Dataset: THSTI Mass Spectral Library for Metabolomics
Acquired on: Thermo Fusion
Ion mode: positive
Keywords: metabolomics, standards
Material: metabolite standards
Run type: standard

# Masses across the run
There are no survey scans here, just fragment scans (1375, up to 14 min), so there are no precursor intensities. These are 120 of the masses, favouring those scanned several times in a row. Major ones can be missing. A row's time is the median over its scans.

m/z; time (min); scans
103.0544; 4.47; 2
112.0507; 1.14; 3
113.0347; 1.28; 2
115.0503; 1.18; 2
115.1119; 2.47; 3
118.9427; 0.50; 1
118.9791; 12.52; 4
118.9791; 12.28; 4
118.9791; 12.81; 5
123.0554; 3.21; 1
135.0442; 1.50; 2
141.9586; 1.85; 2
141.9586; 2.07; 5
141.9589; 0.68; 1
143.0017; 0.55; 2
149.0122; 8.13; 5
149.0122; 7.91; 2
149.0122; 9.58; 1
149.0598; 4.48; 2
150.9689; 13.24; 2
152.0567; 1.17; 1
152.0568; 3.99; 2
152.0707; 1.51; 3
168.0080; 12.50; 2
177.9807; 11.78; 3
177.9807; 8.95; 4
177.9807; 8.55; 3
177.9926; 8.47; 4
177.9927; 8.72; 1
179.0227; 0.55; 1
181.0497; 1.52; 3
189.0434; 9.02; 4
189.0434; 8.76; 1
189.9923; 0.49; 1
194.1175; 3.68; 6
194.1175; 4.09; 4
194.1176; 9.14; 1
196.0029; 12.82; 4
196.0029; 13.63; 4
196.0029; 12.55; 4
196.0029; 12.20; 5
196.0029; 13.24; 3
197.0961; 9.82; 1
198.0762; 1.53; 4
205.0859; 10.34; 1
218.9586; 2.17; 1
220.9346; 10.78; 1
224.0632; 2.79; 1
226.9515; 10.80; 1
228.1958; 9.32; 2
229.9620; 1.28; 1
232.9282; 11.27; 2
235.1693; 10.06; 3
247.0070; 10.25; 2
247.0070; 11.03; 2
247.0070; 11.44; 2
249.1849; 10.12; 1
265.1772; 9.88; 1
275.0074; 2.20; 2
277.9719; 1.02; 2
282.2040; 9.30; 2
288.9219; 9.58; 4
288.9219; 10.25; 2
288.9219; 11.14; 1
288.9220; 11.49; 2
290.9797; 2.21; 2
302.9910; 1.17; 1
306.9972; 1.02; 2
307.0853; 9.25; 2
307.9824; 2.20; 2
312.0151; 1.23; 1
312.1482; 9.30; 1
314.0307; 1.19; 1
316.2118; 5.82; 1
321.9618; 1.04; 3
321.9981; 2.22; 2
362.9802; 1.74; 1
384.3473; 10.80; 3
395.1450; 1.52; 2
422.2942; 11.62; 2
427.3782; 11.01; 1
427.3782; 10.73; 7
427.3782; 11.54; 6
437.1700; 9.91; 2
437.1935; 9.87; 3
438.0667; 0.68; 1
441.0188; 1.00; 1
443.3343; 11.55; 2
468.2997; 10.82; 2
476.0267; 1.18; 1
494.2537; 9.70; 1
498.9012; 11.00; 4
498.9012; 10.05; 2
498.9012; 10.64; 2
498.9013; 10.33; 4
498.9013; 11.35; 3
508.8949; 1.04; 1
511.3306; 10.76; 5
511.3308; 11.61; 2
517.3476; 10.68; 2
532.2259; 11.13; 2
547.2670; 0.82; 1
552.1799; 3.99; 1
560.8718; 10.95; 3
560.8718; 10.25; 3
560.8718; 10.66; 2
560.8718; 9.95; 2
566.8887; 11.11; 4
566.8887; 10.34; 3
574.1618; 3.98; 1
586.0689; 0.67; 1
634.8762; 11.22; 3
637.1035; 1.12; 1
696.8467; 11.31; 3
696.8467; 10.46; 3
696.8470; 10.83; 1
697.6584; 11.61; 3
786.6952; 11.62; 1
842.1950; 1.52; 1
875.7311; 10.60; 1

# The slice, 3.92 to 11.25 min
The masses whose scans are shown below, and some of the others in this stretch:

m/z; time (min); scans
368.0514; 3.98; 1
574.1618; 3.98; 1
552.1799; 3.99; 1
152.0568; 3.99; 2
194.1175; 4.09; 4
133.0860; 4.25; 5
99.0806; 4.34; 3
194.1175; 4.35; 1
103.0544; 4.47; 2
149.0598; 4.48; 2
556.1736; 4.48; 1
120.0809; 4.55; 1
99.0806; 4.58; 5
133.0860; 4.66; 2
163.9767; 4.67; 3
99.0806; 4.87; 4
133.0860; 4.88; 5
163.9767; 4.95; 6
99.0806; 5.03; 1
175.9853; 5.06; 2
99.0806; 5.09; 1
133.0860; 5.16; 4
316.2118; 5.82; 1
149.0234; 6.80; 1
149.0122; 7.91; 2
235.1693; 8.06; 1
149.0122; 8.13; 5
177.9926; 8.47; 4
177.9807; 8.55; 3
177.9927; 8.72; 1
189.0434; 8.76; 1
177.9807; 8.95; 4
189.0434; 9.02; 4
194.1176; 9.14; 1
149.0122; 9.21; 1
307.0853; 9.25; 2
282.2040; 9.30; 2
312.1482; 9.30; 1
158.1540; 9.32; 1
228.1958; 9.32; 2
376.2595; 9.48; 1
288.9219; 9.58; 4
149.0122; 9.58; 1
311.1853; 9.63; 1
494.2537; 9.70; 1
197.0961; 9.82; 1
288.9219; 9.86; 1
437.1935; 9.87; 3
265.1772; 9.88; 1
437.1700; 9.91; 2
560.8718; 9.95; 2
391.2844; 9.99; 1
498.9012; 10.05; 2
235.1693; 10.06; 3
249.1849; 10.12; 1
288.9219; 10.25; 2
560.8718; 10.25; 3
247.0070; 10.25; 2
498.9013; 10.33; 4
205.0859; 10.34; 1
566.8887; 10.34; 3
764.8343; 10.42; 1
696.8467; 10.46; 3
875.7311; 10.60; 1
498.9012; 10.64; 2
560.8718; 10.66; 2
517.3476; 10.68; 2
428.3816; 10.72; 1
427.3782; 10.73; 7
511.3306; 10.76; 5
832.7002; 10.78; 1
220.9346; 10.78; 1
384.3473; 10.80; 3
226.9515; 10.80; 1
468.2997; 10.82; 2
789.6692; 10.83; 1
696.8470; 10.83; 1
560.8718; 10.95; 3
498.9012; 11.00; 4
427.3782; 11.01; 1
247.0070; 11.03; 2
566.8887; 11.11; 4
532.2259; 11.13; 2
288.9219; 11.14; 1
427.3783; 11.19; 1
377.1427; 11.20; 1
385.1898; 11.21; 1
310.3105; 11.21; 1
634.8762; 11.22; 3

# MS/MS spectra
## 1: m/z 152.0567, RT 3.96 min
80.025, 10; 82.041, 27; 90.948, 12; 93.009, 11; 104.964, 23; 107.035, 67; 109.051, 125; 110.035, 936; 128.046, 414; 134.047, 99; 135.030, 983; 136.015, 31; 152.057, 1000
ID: Neutral formula C5H5N5O ([M+H]+); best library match guanine, SMILES Nc1nc(=O)c2[nH]cnc2[nH]1. (Organoheterocyclic compounds > Imidazopyrimidines).
Peak formulas, by exact mass: 109.051 C4H5N4+ (HNCO lost) | 110.035 C4H4N3O+ (CH2N2 lost) | 135.030 C5H3N4O+ (NH3 lost) | 152.057 C5H6N5O+ (precursor)

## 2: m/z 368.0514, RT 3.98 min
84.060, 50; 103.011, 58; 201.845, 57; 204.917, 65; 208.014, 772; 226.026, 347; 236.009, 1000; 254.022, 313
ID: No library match. Tentative formulas, best first: C17H10N3O7+, score 0.51. Top candidate: [M+H]+ of C17H9N3O7. Precursor loses C5H8O4 to 236.009.

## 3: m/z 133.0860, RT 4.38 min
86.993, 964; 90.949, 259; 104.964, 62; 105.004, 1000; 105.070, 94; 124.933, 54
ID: Ion formula probably C6H13O3+. Some main peaks are unassigned, so the spectrum may be mixed.

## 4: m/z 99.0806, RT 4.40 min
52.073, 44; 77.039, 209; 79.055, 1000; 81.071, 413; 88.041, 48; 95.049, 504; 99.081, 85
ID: Ion C6H11O+, likely [M+H]+ of C6H10O; structure open.

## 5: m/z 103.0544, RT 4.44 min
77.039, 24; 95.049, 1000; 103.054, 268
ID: Ion formula probably C8H7+. This ion alone may not settle the call. Some main peaks are unassigned, so the spectrum may be mixed.

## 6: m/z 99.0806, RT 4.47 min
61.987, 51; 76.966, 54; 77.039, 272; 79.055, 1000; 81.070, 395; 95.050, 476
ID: Ion C6H11O+, likely [M+H]+ of C6H10O; structure open.

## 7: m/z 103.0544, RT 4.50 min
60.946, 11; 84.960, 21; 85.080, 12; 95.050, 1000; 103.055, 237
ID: Ion formula probably C8H7+. Some main peaks are unassigned, so the spectrum may be mixed.

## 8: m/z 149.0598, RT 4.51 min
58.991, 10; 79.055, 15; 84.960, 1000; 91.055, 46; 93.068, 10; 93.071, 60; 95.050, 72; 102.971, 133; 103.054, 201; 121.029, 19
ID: The ion is C9H9O2+. This ion alone may not settle the call. Some main peaks are unassigned, so the spectrum may be mixed.

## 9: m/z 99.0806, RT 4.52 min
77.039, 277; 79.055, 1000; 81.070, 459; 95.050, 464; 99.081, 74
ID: Ion C6H11O+, likely [M+H]+ of C6H10O; structure open.

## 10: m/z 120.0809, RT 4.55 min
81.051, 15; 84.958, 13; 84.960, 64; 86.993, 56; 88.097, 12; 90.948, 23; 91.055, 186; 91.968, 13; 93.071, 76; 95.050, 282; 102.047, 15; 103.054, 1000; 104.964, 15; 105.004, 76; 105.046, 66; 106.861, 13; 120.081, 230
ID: Ion formula probably C8H10N+. The call may need more than this one scan.
Peak formulas, by exact mass: 91.055 C7H7+ (CH3N lost) | 93.071 C7H9+ (HCN lost) | 103.054 C8H7+ (NH3 lost) | 120.081 C8H10N+ (precursor)

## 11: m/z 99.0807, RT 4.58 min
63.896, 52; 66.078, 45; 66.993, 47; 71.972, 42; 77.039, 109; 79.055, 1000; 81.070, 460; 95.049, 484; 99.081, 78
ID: Ion C6H11O+, likely [M+H]+ of C6H10O; structure open.

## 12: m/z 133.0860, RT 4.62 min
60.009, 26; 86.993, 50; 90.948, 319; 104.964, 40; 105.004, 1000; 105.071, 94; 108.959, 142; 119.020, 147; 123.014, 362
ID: Ion formula probably C6H13O3+. Some main peaks are unassigned, so the spectrum may be mixed.

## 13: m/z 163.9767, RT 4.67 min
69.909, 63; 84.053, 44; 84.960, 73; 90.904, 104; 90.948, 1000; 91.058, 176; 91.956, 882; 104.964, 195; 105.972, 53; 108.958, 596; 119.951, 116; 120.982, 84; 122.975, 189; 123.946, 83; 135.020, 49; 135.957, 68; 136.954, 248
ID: Likely inorganic or metal-containing ion.

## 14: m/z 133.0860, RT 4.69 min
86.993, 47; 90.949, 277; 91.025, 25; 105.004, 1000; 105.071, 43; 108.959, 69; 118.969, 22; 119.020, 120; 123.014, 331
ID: Ion formula probably C6H13O3+. Some main peaks are unassigned, so the spectrum may be mixed.

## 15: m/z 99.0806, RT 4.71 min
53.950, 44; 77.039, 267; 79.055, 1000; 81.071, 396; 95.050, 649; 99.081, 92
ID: Ion C6H11O+, likely [M+H]+ of C6H10O; structure open.

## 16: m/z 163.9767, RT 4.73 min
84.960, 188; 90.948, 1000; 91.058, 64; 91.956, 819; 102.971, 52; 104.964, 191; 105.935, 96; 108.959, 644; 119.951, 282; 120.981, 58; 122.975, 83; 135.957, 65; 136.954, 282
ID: Likely inorganic or metal-containing ion.

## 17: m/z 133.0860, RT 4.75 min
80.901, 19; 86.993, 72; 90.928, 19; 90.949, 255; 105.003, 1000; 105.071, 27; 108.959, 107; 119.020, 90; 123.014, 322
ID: Ion formula probably C6H13O3+. Some main peaks are unassigned, so the spectrum may be mixed.

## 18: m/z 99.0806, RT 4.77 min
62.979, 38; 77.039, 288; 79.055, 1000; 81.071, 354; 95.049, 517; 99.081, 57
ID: Ion C6H11O+, likely [M+H]+ of C6H10O; structure open.

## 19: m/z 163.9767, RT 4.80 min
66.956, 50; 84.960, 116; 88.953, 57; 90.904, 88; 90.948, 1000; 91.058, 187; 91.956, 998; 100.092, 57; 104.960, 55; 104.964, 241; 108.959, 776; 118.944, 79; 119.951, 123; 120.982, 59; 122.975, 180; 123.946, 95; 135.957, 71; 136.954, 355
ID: Likely inorganic or metal-containing ion.

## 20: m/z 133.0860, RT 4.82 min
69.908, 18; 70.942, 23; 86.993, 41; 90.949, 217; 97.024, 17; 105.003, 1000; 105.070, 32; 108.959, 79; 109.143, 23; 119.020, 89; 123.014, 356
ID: Ion formula probably C6H13O3+. Some main peaks are unassigned, so the spectrum may be mixed.

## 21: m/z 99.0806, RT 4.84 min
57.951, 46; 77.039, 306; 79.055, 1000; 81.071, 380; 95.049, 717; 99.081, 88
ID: Ion C6H11O+, likely [M+H]+ of C6H10O; structure open.

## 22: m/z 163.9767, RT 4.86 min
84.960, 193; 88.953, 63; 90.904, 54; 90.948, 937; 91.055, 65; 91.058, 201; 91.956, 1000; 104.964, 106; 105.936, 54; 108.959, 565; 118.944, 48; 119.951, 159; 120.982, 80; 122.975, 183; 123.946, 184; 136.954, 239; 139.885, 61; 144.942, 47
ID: Likely inorganic or metal-containing ion.

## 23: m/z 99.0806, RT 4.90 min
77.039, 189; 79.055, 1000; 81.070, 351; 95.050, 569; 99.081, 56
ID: Ion C6H11O+, likely [M+H]+ of C6H10O; structure open.

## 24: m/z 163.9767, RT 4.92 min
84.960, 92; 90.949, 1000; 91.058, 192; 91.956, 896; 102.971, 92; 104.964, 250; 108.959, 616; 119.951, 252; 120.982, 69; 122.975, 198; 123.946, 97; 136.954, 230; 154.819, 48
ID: Likely inorganic or metal-containing ion.

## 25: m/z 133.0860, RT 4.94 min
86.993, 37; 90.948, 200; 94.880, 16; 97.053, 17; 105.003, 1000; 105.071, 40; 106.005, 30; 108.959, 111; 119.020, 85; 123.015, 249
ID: Ion formula probably C6H13O3+. Some main peaks are unassigned, so the spectrum may be mixed.

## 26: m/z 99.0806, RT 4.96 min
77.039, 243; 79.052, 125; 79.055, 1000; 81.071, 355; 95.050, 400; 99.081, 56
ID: The ion is C6H11O+. A better scan would help confirm this.

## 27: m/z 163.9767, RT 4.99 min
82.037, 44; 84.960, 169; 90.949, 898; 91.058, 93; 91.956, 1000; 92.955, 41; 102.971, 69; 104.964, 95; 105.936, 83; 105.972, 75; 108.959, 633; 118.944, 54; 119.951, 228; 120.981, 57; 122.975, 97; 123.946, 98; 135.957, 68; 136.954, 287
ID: Likely inorganic or metal-containing ion.

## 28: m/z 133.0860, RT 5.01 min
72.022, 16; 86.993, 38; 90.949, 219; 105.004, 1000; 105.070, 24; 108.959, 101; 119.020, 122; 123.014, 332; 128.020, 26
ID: Ion formula probably C6H13O3+. Some main peaks are unassigned, so the spectrum may be mixed.

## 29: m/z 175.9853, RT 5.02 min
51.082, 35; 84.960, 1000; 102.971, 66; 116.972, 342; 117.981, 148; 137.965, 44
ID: Likely inorganic or metal-containing ion.

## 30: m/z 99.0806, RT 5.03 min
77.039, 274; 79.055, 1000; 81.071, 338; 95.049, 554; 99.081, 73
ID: Ion C6H11O+, likely [M+H]+ of C6H10O; structure open.

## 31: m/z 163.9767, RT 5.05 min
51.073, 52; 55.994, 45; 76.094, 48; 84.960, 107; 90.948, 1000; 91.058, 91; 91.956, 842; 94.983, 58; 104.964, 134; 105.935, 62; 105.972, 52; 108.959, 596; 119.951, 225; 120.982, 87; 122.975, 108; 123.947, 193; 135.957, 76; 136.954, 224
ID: Likely inorganic or metal-containing ion.

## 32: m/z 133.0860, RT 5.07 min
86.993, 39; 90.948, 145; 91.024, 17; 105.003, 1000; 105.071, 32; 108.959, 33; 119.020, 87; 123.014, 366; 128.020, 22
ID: Ion formula probably C6H13O3+. Some main peaks are unassigned, so the spectrum may be mixed.

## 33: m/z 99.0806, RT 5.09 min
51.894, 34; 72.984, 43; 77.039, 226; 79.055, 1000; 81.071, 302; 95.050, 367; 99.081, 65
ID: Ion C6H11O+, likely [M+H]+ of C6H10O; structure open.

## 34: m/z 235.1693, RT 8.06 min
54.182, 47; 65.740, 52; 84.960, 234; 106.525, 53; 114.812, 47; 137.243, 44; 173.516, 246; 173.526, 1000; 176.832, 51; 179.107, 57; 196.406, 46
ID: Ion formula probably C15H23O2+. Some main peaks are unassigned, so the spectrum may be mixed.

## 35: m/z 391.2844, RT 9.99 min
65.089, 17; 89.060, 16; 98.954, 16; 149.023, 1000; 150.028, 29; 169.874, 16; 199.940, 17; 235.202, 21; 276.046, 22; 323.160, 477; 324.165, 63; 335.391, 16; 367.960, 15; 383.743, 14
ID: Ion C24H39O4+, likely [M+H]+ of C24H38O4; structure open. Class: Benzene and substituted derivatives.
Possible structures for C24H38O4 [M+H]+ (probability): Dioctyl Phthalate, CCCCCCCCOC(=O)c1ccccc1C(=O)OCCCCCCCC, p=0.06 | Diisooctyl phthalate, CC(C)CCCCCOC(=O)c1ccccc1C(=O)OCCCCCC(C)C, p=0.05 | Di-n-2-propylpentylphthalate, CCCC(CCC)COC(=O)c1ccccc1C(=O)OCC(CCC)CCC, p=0.04 | other, p=0.85
Peak formulas, by exact mass: 149.023 C8H5O3+

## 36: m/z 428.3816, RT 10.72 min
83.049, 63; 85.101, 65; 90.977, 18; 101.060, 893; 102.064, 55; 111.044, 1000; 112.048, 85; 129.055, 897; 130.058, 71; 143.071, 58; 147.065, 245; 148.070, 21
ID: [M+H]+ of C26H50O4; a weak lead is 2-dodecanoyloxyethyl dodecanoate, CCCCCCCCCCCC(=O)OCCOC(=O)CCCCCCCCCCC or something close to it. Class: Fatty Acyls. The selected precursor is its M+1 isotope peak.

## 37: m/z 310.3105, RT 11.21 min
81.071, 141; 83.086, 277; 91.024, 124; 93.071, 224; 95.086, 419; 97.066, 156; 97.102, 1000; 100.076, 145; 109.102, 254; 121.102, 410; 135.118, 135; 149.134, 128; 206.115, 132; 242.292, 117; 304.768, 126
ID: Ion C20H40NO+, likely [M+H]+ of C20H39NO; structure open.
Peak formulas, by exact mass: 81.071 C6H9+ | 83.086 C6H11+ | 93.071 C7H9+ | 95.086 C7H11+ | 97.066 C6H9O+ | 97.102 C7H13+ | 100.076 C5H10NO+ | 109.102 C8H13+ | 121.102 C9H13+

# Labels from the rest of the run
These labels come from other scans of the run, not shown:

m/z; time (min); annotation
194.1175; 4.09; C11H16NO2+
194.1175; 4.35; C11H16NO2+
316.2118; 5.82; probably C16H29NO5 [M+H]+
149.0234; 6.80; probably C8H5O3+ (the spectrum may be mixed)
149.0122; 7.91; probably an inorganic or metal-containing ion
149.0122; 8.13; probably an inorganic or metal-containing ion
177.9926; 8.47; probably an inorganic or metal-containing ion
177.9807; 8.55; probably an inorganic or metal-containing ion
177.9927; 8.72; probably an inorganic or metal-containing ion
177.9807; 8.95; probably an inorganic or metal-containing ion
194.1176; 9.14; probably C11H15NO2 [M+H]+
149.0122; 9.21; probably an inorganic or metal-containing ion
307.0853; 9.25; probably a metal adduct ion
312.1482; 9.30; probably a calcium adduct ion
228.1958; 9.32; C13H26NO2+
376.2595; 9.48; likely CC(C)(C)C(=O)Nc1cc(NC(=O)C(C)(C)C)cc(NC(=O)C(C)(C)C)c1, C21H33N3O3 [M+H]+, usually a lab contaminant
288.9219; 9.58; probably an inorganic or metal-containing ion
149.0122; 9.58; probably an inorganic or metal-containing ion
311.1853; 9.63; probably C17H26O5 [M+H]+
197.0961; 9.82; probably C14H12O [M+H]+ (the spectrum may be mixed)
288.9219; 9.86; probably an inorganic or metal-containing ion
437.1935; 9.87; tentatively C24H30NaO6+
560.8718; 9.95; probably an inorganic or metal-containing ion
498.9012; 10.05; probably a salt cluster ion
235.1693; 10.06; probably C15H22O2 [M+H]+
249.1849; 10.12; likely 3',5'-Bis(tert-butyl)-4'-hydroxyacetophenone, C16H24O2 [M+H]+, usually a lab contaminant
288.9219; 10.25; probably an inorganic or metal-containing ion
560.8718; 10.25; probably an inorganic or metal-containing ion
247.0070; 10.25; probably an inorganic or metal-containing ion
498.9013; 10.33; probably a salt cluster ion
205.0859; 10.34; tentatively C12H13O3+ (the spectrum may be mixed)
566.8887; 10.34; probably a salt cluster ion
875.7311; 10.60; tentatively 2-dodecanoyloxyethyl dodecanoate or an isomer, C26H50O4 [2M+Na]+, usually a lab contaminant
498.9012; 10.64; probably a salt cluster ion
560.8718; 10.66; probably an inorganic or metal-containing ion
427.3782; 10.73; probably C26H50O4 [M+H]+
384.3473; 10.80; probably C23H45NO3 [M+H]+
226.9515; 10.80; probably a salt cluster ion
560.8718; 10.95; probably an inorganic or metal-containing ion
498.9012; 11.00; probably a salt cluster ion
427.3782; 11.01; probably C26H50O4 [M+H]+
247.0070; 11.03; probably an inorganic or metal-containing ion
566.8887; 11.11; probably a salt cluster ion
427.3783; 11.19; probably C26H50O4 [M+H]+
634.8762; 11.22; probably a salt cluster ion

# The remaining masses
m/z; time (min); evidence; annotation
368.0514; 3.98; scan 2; not assigned
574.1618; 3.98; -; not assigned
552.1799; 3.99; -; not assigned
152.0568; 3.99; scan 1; putatively guanine, C5H5N5O [M+H]+
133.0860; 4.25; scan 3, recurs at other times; tentatively C6H13O3+ (the spectrum may be mixed) (perhaps background, or a peak's tail)
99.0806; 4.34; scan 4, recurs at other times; probably C6H10O [M+H]+ (perhaps background, or a peak's tail)
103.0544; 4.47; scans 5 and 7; tentatively C8H7+ (the spectrum may be mixed)
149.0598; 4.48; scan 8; probably C9H9O2+ (the spectrum may be mixed)
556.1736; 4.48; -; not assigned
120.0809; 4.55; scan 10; tentatively C8H10N+
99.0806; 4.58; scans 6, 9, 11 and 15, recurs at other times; probably C6H10O [M+H]+ (perhaps background, or a peak's tail)
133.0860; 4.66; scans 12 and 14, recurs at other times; tentatively C6H13O3+ (the spectrum may be mixed) (perhaps background, or a peak's tail)
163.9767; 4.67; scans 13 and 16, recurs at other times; probably an inorganic or metal-containing ion (perhaps background, or a peak's tail)
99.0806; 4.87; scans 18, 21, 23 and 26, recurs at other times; probably C6H10O [M+H]+ (perhaps background, or a peak's tail)
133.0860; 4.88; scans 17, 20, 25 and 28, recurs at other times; tentatively C6H13O3+ (the spectrum may be mixed) (perhaps background, or a peak's tail)
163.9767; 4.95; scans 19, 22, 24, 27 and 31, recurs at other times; probably an inorganic or metal-containing ion (perhaps background, or a peak's tail)
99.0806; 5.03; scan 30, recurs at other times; probably C6H10O [M+H]+ (perhaps background, or a peak's tail)
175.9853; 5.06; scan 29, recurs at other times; probably an inorganic or metal-containing ion (perhaps background, or a peak's tail)
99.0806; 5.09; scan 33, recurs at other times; probably C6H10O [M+H]+ (perhaps background, or a peak's tail)
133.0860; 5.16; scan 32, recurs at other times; tentatively C6H13O3+ (the spectrum may be mixed) (perhaps background, or a peak's tail)
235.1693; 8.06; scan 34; tentatively C15H23O2+ (the spectrum may be mixed)
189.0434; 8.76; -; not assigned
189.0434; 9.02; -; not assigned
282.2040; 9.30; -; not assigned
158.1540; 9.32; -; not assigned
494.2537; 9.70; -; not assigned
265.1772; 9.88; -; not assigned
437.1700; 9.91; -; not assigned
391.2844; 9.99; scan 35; probably C24H38O4 [M+H]+
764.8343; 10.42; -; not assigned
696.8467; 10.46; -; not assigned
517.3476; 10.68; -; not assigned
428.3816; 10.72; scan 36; perhaps an isotope peak of C26H51O4+
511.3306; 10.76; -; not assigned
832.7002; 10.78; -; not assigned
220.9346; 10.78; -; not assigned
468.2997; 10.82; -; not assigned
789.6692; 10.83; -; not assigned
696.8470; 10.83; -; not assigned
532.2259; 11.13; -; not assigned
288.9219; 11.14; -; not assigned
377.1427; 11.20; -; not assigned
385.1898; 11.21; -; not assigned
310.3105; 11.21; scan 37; probably C20H39NO [M+H]+